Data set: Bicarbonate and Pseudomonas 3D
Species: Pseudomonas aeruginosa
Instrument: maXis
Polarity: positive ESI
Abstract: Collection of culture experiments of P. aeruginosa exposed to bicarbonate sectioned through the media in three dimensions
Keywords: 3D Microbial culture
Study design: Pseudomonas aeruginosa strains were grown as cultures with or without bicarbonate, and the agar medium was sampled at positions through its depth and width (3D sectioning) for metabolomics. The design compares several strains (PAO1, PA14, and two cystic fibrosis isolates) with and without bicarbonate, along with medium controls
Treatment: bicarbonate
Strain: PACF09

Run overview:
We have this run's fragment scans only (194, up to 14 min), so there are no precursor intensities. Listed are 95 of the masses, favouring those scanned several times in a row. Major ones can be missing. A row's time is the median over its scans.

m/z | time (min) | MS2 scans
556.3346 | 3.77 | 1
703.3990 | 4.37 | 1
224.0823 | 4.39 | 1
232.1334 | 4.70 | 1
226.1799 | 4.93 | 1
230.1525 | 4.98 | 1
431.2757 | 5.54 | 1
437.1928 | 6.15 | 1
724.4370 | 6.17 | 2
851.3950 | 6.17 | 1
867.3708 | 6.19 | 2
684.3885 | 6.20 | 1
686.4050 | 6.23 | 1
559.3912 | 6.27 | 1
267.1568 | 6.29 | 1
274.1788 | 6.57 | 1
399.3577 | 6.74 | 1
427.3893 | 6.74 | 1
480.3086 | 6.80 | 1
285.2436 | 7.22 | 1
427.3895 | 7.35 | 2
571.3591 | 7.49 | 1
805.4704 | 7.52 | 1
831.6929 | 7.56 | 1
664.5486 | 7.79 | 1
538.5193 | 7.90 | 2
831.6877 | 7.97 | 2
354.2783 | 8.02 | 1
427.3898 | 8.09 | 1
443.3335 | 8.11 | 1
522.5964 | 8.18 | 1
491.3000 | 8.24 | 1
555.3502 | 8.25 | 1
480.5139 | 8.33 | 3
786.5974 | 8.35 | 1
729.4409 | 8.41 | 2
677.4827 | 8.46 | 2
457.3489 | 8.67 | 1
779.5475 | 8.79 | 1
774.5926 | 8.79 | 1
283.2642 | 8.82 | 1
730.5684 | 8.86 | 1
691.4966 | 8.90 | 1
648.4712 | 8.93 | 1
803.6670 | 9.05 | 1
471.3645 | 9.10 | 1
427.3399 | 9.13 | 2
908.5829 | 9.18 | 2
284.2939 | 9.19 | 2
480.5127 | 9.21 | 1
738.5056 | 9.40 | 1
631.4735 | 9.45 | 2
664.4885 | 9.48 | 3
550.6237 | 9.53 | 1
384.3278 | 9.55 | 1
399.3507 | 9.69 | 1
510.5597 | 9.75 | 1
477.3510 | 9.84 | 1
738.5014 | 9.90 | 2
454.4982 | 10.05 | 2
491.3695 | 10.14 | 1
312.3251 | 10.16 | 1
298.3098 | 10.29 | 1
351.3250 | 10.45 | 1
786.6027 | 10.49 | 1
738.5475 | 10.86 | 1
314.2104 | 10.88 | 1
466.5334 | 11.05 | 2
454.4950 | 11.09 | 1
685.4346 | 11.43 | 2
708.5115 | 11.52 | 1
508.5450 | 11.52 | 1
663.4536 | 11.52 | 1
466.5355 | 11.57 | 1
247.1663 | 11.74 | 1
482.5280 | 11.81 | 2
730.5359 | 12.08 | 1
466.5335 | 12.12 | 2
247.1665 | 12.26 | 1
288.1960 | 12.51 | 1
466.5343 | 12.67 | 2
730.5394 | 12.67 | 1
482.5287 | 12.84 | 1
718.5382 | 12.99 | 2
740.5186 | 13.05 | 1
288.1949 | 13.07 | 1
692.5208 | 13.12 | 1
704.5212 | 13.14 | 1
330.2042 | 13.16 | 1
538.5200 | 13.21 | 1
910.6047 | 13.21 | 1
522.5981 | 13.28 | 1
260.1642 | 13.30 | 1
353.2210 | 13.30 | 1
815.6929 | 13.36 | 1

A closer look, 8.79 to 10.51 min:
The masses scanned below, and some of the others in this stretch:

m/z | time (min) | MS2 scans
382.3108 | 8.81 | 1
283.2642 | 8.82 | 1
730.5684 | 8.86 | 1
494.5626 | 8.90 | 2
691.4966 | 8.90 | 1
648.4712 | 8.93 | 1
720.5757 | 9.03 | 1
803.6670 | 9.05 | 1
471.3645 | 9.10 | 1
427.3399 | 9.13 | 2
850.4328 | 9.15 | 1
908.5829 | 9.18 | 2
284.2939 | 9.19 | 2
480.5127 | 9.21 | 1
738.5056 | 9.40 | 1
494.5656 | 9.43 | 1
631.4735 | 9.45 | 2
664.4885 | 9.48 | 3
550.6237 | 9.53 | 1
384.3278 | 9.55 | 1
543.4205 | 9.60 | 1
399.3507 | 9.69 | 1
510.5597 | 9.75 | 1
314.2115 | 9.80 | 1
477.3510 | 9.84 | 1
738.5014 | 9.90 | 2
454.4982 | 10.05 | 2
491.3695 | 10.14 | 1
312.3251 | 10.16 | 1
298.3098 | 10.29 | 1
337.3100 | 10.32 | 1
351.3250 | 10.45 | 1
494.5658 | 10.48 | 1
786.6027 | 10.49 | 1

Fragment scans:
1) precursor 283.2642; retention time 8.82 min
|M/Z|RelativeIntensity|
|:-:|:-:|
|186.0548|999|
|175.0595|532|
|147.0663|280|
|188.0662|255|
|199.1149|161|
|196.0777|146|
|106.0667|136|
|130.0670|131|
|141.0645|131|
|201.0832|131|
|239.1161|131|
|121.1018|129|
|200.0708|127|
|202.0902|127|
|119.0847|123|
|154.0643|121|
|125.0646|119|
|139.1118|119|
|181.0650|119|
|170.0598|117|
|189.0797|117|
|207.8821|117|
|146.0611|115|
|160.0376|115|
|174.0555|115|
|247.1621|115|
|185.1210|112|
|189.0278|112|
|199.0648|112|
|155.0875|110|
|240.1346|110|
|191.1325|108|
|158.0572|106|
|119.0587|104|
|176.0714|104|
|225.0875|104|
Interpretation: Ion formula probably C18H35O2+. This scan alone may not settle the call. Some main peaks are unassigned, so the spectrum may be mixed.

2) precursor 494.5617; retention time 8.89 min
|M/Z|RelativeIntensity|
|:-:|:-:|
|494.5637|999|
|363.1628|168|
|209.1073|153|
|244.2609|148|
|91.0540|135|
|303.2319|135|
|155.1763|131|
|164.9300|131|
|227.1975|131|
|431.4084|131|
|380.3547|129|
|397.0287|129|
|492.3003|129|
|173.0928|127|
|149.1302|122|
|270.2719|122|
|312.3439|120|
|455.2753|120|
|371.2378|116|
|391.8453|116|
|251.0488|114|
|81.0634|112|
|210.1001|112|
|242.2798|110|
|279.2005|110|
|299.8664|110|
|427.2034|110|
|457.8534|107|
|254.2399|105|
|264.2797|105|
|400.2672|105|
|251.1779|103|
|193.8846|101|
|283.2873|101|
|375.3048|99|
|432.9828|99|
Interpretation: Ion formula probably C34H72N+. This scan alone may not settle the call. Some main peaks are unassigned, so the spectrum may be mixed.

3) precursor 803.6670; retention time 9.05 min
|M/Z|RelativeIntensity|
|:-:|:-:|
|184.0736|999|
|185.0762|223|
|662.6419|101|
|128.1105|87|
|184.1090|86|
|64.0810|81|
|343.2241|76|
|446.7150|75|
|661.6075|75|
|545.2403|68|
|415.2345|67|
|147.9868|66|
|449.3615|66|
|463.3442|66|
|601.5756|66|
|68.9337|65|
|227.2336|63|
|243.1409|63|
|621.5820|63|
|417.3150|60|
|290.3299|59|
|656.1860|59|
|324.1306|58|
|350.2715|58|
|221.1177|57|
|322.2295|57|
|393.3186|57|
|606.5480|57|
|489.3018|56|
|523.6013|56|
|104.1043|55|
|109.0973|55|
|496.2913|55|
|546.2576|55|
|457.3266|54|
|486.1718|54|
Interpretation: Ion formula probably C45H92N2O7P+. Confidence 0.74.
Annotated peaks:
- 184.0736 C5H15NO4P+
- 184.1090 C6H19NO3P+
- 221.1177 C13H17O3+
- 662.6419 C43H84NO3+

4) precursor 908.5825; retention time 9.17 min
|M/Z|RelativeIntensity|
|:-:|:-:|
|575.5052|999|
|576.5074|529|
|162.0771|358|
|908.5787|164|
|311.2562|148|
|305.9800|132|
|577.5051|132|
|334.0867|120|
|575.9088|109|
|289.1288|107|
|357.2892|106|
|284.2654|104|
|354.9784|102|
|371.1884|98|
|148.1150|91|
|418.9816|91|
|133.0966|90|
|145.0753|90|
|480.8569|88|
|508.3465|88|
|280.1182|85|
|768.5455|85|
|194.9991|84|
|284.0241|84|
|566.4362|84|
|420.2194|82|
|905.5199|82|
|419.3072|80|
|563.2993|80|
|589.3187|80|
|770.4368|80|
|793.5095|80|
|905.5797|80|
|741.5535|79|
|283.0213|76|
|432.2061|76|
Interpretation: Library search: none. No confident formula. Fragments with one fitting formula: 145.0753 C9H9N2+, 133.0966 C5H13N2O2+.

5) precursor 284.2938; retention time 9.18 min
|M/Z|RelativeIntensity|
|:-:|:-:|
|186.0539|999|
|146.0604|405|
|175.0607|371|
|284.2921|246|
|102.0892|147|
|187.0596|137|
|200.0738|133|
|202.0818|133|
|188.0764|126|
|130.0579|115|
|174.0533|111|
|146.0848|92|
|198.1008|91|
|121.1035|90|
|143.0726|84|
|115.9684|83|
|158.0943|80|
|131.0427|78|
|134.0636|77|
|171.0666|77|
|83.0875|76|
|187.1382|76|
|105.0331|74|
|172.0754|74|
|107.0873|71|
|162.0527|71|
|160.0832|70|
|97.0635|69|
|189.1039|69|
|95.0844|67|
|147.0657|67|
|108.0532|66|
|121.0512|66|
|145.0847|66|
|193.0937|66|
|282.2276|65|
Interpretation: Composition C18H38NO+; not identified further. This scan alone may not settle the call. Some main peaks are unassigned, so the spectrum may be mixed.

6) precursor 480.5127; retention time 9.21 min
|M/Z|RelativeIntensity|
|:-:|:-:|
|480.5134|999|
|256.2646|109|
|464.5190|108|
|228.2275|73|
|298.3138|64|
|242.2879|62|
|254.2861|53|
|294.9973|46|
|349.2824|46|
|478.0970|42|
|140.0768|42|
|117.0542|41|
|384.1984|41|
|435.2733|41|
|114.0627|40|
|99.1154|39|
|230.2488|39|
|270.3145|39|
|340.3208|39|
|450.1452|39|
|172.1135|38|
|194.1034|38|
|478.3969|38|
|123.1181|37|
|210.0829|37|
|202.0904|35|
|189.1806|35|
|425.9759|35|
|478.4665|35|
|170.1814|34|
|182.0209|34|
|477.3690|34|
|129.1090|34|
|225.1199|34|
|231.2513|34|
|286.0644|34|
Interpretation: Ion formula probably C32H66NO+.

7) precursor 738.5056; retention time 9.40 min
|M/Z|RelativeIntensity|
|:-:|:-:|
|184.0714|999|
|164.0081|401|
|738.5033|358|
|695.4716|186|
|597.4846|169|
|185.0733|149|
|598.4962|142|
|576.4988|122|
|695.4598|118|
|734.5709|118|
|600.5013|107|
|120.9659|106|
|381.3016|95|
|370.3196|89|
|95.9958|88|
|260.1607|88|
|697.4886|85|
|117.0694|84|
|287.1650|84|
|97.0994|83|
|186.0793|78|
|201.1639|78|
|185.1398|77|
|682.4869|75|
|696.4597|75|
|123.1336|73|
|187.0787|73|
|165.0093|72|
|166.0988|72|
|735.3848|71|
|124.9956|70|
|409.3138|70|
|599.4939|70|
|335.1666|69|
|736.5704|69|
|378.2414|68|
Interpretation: Ion formula probably C41H73NO8P+. Confidence 0.74.
Annotated peaks:
- 117.0694 C9H9+
- 201.1639 C15H21+
- 287.1650 C18H23O3+
- 576.4988 C36H66NO4+
- 598.4962 C35H69NO4P+
- 695.4598 C39H68O8P+ loss of C2H5N
- 696.4597 C38H67NO8P+ loss of C3H6
- 738.5033 C41H73NO8P+ (precursor)

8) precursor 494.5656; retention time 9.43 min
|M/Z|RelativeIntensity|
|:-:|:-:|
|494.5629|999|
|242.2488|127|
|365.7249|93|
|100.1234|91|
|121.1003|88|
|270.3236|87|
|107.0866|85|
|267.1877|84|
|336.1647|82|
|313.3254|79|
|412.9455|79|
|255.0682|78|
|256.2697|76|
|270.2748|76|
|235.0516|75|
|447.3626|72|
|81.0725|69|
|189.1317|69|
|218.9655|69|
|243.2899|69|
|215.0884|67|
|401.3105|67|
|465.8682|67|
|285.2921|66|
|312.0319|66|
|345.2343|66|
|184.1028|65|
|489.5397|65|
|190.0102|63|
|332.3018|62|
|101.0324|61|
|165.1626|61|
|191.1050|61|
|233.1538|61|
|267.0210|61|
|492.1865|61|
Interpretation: Ion formula probably C34H72N+.

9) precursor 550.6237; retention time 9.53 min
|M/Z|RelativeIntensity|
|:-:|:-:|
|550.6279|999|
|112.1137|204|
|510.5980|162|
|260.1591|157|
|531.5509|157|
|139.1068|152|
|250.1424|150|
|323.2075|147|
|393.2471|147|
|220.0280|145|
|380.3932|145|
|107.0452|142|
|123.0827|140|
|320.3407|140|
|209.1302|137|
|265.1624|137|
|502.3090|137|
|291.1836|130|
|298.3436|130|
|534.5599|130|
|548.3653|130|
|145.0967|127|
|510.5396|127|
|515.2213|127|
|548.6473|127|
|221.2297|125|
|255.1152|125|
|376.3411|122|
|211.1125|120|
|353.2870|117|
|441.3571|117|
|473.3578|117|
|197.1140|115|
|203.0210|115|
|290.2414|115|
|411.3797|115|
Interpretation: Ion formula probably C38H80N+. This scan alone may not settle the call. Some main peaks are unassigned, so the spectrum may be mixed.

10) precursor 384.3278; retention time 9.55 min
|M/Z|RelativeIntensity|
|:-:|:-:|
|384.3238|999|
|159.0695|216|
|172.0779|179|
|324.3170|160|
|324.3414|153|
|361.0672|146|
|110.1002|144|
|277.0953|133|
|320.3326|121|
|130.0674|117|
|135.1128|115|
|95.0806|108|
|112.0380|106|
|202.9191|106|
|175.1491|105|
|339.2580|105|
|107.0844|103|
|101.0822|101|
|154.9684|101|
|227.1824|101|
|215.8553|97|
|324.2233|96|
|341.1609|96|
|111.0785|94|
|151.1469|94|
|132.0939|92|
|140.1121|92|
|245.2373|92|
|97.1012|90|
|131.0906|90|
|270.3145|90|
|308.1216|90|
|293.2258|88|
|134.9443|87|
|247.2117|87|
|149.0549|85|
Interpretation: Ion formula probably C26H42NO+. This scan alone may not settle the call. Some main peaks are unassigned, so the spectrum may be mixed.

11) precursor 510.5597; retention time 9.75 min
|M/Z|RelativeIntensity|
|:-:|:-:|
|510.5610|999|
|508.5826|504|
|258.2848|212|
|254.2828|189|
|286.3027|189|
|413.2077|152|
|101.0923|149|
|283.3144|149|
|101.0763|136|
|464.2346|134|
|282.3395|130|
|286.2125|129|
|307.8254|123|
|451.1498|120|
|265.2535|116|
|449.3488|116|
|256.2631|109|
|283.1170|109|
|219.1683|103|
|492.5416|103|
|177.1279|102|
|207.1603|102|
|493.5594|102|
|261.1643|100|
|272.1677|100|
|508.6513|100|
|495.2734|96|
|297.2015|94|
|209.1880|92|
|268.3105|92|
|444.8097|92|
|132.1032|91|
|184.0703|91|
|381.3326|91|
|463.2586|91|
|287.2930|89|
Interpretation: Ion formula probably C34H72NO+. This scan alone may not settle the call. Some main peaks are unassigned, so the spectrum may be mixed.

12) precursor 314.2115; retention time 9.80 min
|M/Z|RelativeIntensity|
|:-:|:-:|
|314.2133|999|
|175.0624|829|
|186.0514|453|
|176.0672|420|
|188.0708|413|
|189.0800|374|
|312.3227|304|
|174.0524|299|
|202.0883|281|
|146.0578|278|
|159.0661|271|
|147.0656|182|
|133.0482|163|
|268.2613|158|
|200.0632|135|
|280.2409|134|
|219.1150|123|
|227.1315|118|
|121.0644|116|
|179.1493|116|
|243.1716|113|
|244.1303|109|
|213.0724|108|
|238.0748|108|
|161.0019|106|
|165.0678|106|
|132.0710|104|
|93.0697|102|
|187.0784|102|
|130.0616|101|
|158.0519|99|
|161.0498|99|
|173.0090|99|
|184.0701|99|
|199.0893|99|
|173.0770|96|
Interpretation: C20H28NO2+; most likely C20H27NO2 as [M+H]+. No structure assigned. Some main peaks are unassigned, so the spectrum may be mixed.

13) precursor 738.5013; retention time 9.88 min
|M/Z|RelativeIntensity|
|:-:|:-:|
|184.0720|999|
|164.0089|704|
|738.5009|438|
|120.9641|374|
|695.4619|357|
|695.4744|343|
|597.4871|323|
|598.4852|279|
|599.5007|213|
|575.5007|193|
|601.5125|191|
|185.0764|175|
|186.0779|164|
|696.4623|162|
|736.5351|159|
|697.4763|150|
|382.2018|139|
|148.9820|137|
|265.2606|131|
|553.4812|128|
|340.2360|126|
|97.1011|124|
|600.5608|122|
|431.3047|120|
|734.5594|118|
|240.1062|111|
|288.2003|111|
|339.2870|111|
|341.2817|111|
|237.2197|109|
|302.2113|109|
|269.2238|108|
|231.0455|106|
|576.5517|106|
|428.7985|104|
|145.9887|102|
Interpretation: Ion formula probably C41H73NO8P+. This scan alone may not settle the call. Confidence 0.58.
Annotated peaks:
- 97.1011 C7H13+
- 184.0720 C5H15NO4P+
- 237.2197 C16H29O+
- 302.2113 C19H28NO2+
- 339.2870 C21H39O3+
- 341.2817 C24H37O+
- 382.2018 C23H28NO4+
- 553.4812 C34H65O5+
- 575.5007 C37H67O4+
- 597.4871 C39H65O4+
- 598.4852 C38H64NO4+
- 599.5007 C39H67O4+
- 695.4619 C39H68O8P+ loss of C2H5N
- 697.4763 C39H70O8P+ loss of C2H3N
- 738.5009 C41H73NO8P+ (precursor)

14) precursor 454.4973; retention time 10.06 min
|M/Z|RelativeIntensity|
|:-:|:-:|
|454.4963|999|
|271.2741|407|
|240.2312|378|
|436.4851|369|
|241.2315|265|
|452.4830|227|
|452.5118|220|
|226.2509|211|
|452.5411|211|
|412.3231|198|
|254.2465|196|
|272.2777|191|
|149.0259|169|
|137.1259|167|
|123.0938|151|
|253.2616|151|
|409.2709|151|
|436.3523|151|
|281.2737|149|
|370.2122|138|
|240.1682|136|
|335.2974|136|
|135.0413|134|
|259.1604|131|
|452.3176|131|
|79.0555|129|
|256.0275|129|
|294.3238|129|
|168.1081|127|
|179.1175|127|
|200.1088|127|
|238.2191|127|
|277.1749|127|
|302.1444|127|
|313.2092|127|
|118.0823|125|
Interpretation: Ion formula probably C30H64NO+. This scan alone may not settle the call. Some main peaks are unassigned, so the spectrum may be mixed.

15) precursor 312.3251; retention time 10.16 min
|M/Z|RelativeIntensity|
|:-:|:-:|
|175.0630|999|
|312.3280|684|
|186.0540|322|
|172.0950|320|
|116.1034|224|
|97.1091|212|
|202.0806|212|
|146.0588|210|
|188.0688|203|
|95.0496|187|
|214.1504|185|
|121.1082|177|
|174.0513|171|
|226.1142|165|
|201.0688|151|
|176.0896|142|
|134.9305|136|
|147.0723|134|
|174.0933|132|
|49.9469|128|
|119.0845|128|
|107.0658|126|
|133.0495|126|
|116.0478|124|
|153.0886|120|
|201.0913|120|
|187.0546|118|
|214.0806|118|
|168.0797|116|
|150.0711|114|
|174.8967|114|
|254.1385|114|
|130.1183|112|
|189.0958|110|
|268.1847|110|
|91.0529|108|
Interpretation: Ion formula probably C20H42NO+. This scan alone may not settle the call. Some main peaks are unassigned, so the spectrum may be mixed.

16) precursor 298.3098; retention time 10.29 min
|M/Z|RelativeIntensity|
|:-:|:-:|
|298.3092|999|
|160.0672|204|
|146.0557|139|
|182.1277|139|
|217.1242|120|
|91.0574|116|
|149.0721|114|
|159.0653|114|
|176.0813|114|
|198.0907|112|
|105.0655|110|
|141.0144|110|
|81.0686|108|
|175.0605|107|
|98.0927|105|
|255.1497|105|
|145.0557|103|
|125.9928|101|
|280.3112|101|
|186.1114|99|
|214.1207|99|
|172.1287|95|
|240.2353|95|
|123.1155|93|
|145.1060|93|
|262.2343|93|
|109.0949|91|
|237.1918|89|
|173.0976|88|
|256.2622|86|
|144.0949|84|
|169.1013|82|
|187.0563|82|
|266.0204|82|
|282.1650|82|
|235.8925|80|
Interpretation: Ion formula probably C19H40NO+. Some main peaks are unassigned, so the spectrum may be mixed.

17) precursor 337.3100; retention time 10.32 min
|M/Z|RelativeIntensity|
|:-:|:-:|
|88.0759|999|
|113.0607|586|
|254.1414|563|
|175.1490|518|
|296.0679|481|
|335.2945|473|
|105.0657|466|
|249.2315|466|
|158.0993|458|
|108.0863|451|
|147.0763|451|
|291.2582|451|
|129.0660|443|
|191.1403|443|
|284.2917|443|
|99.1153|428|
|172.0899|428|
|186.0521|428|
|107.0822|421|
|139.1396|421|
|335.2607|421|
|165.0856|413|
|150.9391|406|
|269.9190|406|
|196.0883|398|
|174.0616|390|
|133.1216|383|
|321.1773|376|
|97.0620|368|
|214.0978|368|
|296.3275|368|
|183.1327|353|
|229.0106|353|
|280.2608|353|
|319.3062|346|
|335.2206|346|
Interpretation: Ion formula probably C22H41O2+. This scan alone may not settle the call. Some main peaks are unassigned, so the spectrum may be mixed.

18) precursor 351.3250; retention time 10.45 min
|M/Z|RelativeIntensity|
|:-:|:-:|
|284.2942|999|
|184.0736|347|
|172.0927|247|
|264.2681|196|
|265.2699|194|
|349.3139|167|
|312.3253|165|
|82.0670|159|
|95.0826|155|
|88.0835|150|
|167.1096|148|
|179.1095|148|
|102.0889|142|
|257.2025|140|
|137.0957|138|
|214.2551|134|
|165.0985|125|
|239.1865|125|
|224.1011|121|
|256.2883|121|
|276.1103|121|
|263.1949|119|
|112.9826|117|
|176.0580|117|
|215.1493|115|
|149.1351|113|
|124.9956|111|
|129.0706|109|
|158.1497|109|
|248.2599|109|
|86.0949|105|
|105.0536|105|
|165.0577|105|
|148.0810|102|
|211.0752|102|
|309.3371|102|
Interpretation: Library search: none. No confident formula. Fragments with one fitting formula: 129.0706 C10H9+, 105.0536 C4H9O3+.

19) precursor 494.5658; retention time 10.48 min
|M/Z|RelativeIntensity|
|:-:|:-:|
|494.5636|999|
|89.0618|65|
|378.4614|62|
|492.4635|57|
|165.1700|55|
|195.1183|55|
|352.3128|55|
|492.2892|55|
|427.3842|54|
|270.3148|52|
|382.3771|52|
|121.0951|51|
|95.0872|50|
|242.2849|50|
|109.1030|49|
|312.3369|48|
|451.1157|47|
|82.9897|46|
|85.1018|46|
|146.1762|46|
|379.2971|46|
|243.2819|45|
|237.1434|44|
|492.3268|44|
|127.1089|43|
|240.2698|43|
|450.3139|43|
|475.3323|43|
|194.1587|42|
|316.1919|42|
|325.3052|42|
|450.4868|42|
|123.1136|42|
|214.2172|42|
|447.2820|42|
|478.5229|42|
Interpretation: Ion formula probably C34H72N+.

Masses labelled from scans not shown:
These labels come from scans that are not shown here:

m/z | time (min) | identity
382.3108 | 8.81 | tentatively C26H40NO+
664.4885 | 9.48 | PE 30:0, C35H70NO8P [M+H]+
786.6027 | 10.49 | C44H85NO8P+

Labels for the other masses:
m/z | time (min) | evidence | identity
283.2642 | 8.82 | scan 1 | tentatively C18H35O2+ (the spectrum may be mixed)
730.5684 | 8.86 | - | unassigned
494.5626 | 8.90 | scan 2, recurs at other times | tentatively C34H72N+ (the spectrum may be mixed) (perhaps background, or a peak's tail)
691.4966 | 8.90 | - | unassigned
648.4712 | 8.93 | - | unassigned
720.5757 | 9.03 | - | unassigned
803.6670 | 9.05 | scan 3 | tentatively C45H92N2O7P+
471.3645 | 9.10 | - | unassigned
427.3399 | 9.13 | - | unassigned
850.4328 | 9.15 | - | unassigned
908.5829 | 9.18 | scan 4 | unassigned
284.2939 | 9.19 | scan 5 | probably C18H38NO+ (the spectrum may be mixed)
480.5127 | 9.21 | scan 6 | tentatively C32H66NO+
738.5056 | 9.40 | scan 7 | tentatively C41H73NO8P+
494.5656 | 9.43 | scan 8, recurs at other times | tentatively C34H72N+ (perhaps background, or a peak's tail)
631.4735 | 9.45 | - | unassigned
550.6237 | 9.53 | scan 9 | tentatively C38H80N+ (the spectrum may be mixed)
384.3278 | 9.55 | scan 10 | tentatively C26H42NO+ (the spectrum may be mixed)
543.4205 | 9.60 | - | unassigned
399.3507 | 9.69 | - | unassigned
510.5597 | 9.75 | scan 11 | tentatively C34H72NO+ (the spectrum may be mixed)
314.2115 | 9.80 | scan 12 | probably C20H27NO2 [M+H]+ (the spectrum may be mixed)
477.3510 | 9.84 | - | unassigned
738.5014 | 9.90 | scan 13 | tentatively C41H73NO8P+
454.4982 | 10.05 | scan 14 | tentatively C30H64NO+ (the spectrum may be mixed)
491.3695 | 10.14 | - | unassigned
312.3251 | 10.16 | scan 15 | tentatively C20H42NO+ (the spectrum may be mixed)
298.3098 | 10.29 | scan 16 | tentatively C19H40NO+ (the spectrum may be mixed)
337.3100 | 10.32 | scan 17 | tentatively C22H41O2+ (the spectrum may be mixed)
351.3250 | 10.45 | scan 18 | unassigned
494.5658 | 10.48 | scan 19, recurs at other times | tentatively C34H72N+ (perhaps background, or a peak's tail)